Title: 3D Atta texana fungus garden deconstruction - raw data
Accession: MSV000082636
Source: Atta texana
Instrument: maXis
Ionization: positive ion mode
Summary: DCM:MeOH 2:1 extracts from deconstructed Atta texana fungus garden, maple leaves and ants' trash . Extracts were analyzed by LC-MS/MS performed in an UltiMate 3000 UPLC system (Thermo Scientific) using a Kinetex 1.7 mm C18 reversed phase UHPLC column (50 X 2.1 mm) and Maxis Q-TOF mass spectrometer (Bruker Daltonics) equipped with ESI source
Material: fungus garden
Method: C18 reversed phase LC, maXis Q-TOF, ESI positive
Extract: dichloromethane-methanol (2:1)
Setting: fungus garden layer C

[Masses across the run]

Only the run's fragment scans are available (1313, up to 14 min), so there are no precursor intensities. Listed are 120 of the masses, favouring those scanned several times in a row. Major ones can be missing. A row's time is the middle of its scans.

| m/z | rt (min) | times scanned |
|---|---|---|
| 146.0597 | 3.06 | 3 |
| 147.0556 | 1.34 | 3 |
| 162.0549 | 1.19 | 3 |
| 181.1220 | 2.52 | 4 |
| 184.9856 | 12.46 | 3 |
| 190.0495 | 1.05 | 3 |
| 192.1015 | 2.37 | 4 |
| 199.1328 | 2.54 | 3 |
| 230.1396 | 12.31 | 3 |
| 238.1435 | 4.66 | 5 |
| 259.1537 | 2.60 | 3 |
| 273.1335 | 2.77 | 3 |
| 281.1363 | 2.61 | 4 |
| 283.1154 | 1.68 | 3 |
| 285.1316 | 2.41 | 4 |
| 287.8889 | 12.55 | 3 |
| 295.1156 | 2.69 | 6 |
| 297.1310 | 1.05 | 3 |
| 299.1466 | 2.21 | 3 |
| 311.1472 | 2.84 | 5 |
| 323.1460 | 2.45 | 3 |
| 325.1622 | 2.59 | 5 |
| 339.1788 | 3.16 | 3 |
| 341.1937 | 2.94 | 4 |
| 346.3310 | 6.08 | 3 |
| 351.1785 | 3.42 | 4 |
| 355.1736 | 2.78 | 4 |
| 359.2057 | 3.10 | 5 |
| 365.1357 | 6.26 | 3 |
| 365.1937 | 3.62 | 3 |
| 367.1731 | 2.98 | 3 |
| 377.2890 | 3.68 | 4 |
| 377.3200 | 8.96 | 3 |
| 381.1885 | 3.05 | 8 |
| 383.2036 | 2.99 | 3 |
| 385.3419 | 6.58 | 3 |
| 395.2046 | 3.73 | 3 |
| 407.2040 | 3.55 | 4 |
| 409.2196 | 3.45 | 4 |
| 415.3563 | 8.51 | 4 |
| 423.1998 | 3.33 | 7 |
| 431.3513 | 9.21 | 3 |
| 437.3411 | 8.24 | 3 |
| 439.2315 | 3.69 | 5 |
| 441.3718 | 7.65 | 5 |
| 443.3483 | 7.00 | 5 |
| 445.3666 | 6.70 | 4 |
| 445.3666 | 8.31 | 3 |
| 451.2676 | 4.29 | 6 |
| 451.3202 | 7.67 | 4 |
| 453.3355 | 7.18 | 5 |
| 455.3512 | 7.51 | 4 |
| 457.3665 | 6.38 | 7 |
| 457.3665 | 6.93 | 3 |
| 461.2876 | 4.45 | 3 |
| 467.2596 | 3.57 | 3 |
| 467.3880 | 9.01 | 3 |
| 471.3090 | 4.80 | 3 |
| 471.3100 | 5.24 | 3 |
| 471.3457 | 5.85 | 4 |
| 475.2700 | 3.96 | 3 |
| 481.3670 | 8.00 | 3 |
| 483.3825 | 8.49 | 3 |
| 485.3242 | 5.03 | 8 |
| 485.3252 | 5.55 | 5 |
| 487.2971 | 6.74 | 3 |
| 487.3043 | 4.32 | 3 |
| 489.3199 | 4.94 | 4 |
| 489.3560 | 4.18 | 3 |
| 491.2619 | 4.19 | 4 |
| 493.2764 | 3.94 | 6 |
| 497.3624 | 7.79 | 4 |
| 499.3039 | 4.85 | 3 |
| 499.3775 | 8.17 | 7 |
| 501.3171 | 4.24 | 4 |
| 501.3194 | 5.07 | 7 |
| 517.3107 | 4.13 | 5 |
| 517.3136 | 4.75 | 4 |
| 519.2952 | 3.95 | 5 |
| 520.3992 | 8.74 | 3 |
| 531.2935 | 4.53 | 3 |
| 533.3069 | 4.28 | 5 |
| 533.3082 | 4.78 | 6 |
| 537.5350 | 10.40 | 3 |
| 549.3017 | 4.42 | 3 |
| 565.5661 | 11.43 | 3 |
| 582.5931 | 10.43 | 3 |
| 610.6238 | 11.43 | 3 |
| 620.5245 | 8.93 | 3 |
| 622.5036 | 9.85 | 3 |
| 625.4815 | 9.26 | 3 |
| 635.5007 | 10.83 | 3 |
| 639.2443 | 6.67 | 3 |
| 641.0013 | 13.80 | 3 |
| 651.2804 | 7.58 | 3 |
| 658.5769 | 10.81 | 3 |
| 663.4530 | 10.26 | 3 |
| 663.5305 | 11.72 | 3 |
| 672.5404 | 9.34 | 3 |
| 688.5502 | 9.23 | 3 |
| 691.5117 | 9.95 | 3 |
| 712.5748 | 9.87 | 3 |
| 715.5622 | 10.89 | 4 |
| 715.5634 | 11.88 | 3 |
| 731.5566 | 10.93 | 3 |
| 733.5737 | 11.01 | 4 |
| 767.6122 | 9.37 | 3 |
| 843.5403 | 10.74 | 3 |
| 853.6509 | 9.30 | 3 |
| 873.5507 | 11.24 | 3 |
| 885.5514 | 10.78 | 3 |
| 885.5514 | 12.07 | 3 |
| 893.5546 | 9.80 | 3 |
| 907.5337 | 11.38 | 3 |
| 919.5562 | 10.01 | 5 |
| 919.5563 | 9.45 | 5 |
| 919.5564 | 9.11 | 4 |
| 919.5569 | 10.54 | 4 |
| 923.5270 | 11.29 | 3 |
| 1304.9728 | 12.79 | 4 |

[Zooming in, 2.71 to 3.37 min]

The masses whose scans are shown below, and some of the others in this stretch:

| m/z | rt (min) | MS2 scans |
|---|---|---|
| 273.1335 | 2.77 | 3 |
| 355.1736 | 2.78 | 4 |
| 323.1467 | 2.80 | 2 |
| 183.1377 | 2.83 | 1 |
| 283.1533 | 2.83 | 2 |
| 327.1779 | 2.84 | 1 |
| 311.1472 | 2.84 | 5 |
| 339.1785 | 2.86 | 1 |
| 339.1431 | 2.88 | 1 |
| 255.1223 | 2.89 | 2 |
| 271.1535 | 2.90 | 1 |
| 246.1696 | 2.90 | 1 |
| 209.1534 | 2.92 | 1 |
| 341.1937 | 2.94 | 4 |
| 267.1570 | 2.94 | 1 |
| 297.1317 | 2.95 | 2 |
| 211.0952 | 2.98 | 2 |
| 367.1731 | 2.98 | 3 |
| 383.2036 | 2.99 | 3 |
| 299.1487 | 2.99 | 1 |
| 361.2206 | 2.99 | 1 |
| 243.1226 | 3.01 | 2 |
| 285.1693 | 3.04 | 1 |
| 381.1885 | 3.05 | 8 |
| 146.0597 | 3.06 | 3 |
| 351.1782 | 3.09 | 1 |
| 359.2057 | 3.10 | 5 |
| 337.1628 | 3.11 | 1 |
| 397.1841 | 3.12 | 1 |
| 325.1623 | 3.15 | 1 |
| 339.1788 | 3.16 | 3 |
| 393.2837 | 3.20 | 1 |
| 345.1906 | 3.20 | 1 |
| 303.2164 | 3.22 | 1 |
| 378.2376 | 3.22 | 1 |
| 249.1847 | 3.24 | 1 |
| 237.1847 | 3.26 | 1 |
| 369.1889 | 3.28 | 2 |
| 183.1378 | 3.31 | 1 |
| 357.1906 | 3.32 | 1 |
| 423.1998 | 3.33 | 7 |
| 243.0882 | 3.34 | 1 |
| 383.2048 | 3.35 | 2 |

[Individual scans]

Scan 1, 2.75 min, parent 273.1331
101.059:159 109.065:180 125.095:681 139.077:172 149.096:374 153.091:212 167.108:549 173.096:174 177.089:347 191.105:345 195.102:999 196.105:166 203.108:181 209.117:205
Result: Likely formula C13H20O6 ([M+H]+, ion C13H21O6+). Confidence 0.83.
Peak formulas, by exact mass: 101.059: C5H9O2+; 109.065: C7H9O+; 125.095: C8H13O+; 149.096: C10H13O+; 153.091: C9H13O2+; 173.096: C12H13O+; 195.102: C11H15O3+ (loss of C2H6O3); 209.117: C12H17O3+ (loss of CH2O2 + H2O)

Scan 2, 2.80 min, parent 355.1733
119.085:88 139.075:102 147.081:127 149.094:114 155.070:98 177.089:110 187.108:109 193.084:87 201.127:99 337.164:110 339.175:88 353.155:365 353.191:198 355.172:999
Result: Tentative composition C16H28NaO7+. This scan alone may not settle the call. Confidence 0.58.
Peak formulas, by exact mass: 119.085: C9H11+; 139.075: C8H11O2+; 147.081: C10H11O+; 149.094: C8H14NaO+; 155.070: C8H11O3+; 177.089: C9H14NaO2+; 187.108: C11H16NaO+; 193.084: C9H14NaO3+; 201.127: C14H17O+; 355.172: C16H28NaO7+ (precursor)

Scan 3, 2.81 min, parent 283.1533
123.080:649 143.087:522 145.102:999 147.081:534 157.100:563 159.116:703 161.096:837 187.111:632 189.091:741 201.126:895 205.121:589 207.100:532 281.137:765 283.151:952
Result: Fragments with one fitting formula: 159.116 C12H15+. Formula: undetermined. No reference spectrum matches.

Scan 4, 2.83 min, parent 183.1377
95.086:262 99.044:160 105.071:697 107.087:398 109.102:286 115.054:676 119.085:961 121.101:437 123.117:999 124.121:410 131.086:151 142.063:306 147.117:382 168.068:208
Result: Composition C11H19O2+; not identified further. This scan alone may not settle the call. Confidence 0.95.
Peak formulas, by exact mass: 95.086: C7H11+ (loss of C4H8O2); 99.044: C5H7O2+ (loss of C6H12); 105.071: C8H9+; 109.102: C8H13+ (loss of C3H6O2); 119.085: C9H11+; 123.117: C9H15+ (loss of C2H4O2); 131.086: C10H11+
Chance of each structure for C11H18O2 [M+H]+: 6-(3-hexenyl)tetrahydro-2H-pyran-2-one, CCC=CCCC1CCCC(=O)O1, p=0.20; 4-Hydroxy-4-methyl-7-decenoic acid gamma-lactone, CCC=CCCC1(C)CCC(=O)O1, p=0.04; 5-[(E)-hept-4-enyl]oxolan-2-one, CCC=CCCCC1CCC(=O)O1, p=0.04; something else, p=0.72

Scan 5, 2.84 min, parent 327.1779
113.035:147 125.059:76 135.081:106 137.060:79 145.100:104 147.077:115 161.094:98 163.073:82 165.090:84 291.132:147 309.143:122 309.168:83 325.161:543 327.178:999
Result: Losses from the precursor: H2O to 309.168. Fragments with one fitting formula: 135.081 C9H11O+. Formula: undetermined. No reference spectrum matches.

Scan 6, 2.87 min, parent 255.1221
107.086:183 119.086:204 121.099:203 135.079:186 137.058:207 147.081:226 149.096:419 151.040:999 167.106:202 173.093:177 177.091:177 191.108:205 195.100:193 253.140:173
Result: Likely formula C13H18O5 ([M+H]+, ion C13H19O5+).

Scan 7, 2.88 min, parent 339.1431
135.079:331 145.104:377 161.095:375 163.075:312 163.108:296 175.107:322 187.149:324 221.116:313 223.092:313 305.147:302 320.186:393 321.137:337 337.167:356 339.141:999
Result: Likely formula C17H22O7 ([M+H]+, ion C17H23O7+).

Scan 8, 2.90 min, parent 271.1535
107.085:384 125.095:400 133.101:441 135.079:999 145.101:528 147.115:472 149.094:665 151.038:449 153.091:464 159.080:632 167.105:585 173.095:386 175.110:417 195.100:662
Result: Likely formula C14H22O5 ([M+H]+, ion C14H23O5+).

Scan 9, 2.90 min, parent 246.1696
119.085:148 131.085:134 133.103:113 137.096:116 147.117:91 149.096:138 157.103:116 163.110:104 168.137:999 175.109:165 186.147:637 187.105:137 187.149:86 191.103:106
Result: Tentative composition C12H24NO4+. Confidence 0.89.
Peak formulas, by exact mass: 119.085: C9H11+; 131.085: C10H11+; 137.096: C9H13O+; 149.096: C10H13O+; 168.137: C10H18NO+ (loss of C2H6O3)

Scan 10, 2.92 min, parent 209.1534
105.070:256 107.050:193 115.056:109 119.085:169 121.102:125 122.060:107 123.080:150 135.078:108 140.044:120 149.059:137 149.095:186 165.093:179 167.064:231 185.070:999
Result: Tentative composition C13H21O2+. Much of the strong signal is not assigned to this ion.

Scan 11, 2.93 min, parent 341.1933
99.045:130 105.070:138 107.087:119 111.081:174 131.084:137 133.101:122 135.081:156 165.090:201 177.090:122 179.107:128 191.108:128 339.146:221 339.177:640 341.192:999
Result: Fragments with one fitting formula: 135.081 C9H11O+, 111.081 C7H11O+, 105.070 C8H9+, 99.045 C5H7O2+. Formula: undetermined. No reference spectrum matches.

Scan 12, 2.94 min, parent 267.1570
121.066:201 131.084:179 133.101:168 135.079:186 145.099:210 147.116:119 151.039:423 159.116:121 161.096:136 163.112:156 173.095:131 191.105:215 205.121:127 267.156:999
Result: Formula: undetermined. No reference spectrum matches.

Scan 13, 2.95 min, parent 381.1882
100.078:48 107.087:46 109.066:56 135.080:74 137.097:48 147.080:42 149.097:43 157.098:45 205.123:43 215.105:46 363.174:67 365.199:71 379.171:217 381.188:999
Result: Tentative composition C18H30NaO7+.

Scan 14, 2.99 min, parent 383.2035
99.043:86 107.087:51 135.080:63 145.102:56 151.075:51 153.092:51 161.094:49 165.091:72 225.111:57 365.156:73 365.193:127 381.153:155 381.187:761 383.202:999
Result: Losses from the precursor: H2O to 365.193. Candidate ion formulas, none certain: C18H32NaO7+ 0.55. Top candidate: [M+Na]+ of C18H32O7. Assuming C18H32NaO7+: assigned product ions: 365.193 C18H30NaO6+, 225.111 C12H17O4+, 165.091 C10H13O2+, 161.094 C9H14NaO+, 153.092 C9H13O2+, 151.075 C9H11O2+, 135.080 C9H11O+, 99.043 C5H7O2+. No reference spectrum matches.

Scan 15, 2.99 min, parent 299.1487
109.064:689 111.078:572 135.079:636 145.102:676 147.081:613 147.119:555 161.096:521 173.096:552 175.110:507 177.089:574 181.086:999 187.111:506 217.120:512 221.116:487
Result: Composition C15H23O6+; not identified further.

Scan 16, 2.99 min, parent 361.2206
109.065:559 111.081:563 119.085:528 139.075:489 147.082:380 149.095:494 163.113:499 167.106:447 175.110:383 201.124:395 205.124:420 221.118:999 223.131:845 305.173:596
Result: Fragments with one fitting formula: 119.085 C9H11+, 111.081 C7H11O+, 109.065 C7H9O+. Formula: undetermined. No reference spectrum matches.

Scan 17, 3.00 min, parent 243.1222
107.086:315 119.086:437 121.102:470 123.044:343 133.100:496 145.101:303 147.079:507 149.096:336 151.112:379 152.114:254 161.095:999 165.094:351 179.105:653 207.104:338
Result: Likely formula C12H18O5 ([M+H]+, ion C12H19O5+).

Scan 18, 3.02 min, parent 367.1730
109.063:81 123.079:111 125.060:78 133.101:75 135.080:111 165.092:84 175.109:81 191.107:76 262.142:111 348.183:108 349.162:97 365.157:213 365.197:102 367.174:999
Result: Tentative composition C19H27O7+. This scan alone may not settle the call.

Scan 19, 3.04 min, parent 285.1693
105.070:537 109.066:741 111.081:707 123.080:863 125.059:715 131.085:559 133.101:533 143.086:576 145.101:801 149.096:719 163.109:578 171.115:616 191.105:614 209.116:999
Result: Composition C15H25O5+; not identified further. Confidence 1.00.
Peak formulas, by exact mass: 105.070: C8H9+; 111.081: C7H11O+; 123.080: C8H11O+; 125.059: C7H9O2+; 131.085: C10H11+; 143.086: C11H11+; 149.096: C10H13O+; 209.116: C12H17O3+ (loss of C3H8O2)

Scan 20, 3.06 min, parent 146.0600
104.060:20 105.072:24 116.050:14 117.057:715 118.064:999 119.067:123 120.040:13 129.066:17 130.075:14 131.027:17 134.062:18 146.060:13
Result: Composition C9H8NO+; not identified further. Confidence 1.00.
Peak formulas, by exact mass: 117.057: C8H7N+•; 118.064: C8H8N+ (loss of CO); 146.060: C9H8NO+ (precursor)

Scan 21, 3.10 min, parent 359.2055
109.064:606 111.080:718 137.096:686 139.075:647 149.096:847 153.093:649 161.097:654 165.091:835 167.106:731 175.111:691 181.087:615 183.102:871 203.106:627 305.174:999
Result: Likely formula C18H30O7 ([M+H]+, ion C18H31O7+). Confidence 0.75.
Peak formulas, by exact mass: 109.064: C7H9O+; 111.080: C7H11O+; 137.096: C9H13O+; 139.075: C8H11O2+; 149.096: C10H13O+; 165.091: C10H13O2+; 167.106: C10H15O2+; 183.102: C10H15O3+; 305.174: C18H25O4+ (loss of 3 H2O)

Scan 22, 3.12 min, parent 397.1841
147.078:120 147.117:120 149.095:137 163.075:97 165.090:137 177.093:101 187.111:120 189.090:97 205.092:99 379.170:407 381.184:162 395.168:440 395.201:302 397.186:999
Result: Tentative composition C20H29O8+. This scan alone may not settle the call.

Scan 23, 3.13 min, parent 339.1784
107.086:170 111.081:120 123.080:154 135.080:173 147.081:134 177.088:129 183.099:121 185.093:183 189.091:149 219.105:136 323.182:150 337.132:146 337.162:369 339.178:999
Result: Tentative composition C16H28NaO6+. This scan alone may not settle the call. Confidence 0.81.
Peak formulas, by exact mass: 107.086: C8H11+; 123.080: C8H11O+; 135.080: C9H11O+; 147.081: C10H11O+; 177.088: C9H14NaO2+; 183.099: C8H16NaO3+; 339.178: C16H28NaO6+ (precursor)

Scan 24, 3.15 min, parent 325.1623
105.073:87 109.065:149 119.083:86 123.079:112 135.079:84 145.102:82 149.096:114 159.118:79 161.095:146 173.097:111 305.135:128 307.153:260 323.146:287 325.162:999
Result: Tentative composition C15H26NaO6+. Confidence 0.58.
Peak formulas, by exact mass: 109.065: C7H9O+; 123.079: C6H12NaO+; 149.096: C10H13O+; 161.095: C11H13O+; 173.097: C12H13O+; 307.153: C15H24NaO5+ (loss of H2O); 325.162: C15H26NaO6+ (precursor)

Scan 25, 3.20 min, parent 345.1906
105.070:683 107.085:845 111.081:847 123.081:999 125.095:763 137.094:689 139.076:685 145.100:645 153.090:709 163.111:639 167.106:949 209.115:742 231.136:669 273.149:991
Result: Tentative composition C17H29O7+. Confidence 0.58.
Peak formulas, by exact mass: 105.070: C8H9+; 107.085: C8H11+; 111.081: C7H11O+; 123.081: C8H11O+; 125.095: C8H13O+; 139.076: C8H11O2+; 153.090: C9H13O2+; 163.111: C11H15O+; 167.106: C10H15O2+; 273.149: C17H21O3+
Chance of each structure for C17H28O7 [M+H]+: Monic acid A, CC(=CC(=O)O)CC1OCC(CC2OC2C(C)C(C)O)C(O)C1O, p=0.29; CC(=O)OC1CC(C(C)(C)O)OC2CCC(C)(O)C(C(=O)O)C12C, p=0.05; something else, p=0.66

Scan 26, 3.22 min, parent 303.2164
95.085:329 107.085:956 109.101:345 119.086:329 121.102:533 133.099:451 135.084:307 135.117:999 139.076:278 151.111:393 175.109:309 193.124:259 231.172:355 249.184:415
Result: Tentative composition C16H31O5+. Another ion of the same compound would help confirm this.

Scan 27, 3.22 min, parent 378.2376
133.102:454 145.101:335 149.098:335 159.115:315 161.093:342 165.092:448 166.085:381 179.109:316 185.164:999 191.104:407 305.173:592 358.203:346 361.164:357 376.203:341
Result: Likely formula C20H31N3O4 ([M+H]+, ion C20H32N3O4+). This scan alone may not settle the call. Confidence 0.75.
Peak formulas, by exact mass: 161.093: C6H13N2O3+; 165.092: C10H13O2+; 166.085: C9H12NO2+; 185.164: C10H21N2O+; 305.173: C16H23N3O3+•
Chance of each structure for C20H31N3O4 [M+H]+: Val-Ile-Phe, CCC(C)C(NC(=O)C(N)C(C)C)C(=O)NC(Cc1ccccc1)C(=O)O, p=0.11; Ile-Val-Phe, CCC(C)C(N)C(=O)NC(C(=O)NC(Cc1ccccc1)C(=O)O)C(C)C, p=0.10; Val-Leu-Phe, CC(C)CC(NC(=O)C(N)C(C)C)C(=O)NC(Cc1ccccc1)C(=O)O, p=0.09; Leu-Val-Phe, CC(C)CC(N)C(=O)NC(C(=O)NC(Cc1ccccc1)C(=O)O)C(C)C, p=0.04; something else, p=0.66

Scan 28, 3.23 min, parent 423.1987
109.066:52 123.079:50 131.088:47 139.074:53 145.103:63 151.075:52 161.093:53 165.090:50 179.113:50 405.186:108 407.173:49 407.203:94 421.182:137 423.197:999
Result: Tentative composition C20H32NaO8+.

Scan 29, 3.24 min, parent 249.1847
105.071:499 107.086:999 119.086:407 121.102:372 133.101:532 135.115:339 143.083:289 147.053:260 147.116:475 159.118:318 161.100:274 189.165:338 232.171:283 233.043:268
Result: Composition C16H25O2+; not identified further. Much of the strong signal is not assigned to this ion.

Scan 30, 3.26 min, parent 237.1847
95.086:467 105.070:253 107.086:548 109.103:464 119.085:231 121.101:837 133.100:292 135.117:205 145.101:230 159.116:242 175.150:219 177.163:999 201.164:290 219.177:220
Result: Composition C15H25O2+; not identified further. Confidence 1.00.
Peak formulas, by exact mass: 95.086: C7H11+; 105.070: C8H9+; 107.086: C8H11+; 119.085: C9H11+; 135.117: C10H15+; 159.116: C12H15+; 177.163: C13H21+ (loss of C2H4O2); 201.164: C15H21+ (loss of 2 H2O)

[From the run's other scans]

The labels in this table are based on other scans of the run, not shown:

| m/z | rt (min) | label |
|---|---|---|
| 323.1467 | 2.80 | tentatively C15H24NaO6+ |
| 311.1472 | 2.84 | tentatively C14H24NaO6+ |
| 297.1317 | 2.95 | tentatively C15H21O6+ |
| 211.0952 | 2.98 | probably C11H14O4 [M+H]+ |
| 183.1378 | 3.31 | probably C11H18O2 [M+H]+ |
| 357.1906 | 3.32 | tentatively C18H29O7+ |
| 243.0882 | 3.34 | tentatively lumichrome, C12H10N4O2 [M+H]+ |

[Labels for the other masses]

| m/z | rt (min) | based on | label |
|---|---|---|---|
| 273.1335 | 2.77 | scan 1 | probably C13H20O6 [M+H]+ |
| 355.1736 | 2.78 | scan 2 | tentatively C16H28NaO7+ |
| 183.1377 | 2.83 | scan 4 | probably C11H19O2+ |
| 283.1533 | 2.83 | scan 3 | not assigned |
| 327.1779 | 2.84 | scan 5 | not assigned |
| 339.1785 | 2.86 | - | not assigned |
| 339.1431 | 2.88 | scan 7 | probably C17H22O7 [M+H]+ |
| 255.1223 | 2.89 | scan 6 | probably C13H18O5 [M+H]+ |
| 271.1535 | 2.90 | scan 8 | probably C14H22O5 [M+H]+ |
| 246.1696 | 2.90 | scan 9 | tentatively C12H24NO4+ |
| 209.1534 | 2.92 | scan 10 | tentatively C13H21O2+ (the spectrum may be mixed) |
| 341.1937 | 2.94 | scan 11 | not assigned |
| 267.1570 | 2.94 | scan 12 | not assigned |
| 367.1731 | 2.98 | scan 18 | tentatively C19H27O7+ |
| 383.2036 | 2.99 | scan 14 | not assigned |
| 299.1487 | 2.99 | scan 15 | probably C15H23O6+ |
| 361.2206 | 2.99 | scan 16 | not assigned |
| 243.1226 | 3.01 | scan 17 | probably C12H18O5 [M+H]+ |
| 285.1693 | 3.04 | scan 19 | C15H25O5+ |
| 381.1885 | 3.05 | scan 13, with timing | probably [M+Na]+ of the molecule that gives 359.2057 (C18H30O7) |
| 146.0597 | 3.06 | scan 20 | C9H8NO+ |
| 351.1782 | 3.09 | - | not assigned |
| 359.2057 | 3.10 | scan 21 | probably C18H30O7 [M+H]+ |
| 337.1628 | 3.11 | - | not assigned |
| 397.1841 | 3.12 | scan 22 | tentatively C20H29O8+ |
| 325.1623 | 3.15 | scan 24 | tentatively C15H26NaO6+ |
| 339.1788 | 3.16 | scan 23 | tentatively C16H28NaO6+ |
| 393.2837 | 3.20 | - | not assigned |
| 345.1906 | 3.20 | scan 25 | tentatively C17H29O7+ |
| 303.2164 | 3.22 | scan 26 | tentatively C16H31O5+ |
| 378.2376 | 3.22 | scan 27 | probably C20H31N3O4 [M+H]+ |
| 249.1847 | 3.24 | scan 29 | probably C16H25O2+ (the spectrum may be mixed) |
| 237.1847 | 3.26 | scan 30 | C15H25O2+ |
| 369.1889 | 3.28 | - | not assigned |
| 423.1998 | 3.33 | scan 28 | tentatively C20H32NaO8+ |
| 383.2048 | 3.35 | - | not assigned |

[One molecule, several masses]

- At 3.10 min, 2 masses probably come from one molecule, C18H30O7: 359.2057 [M+H]+ and 381.1885 [M+Na]+.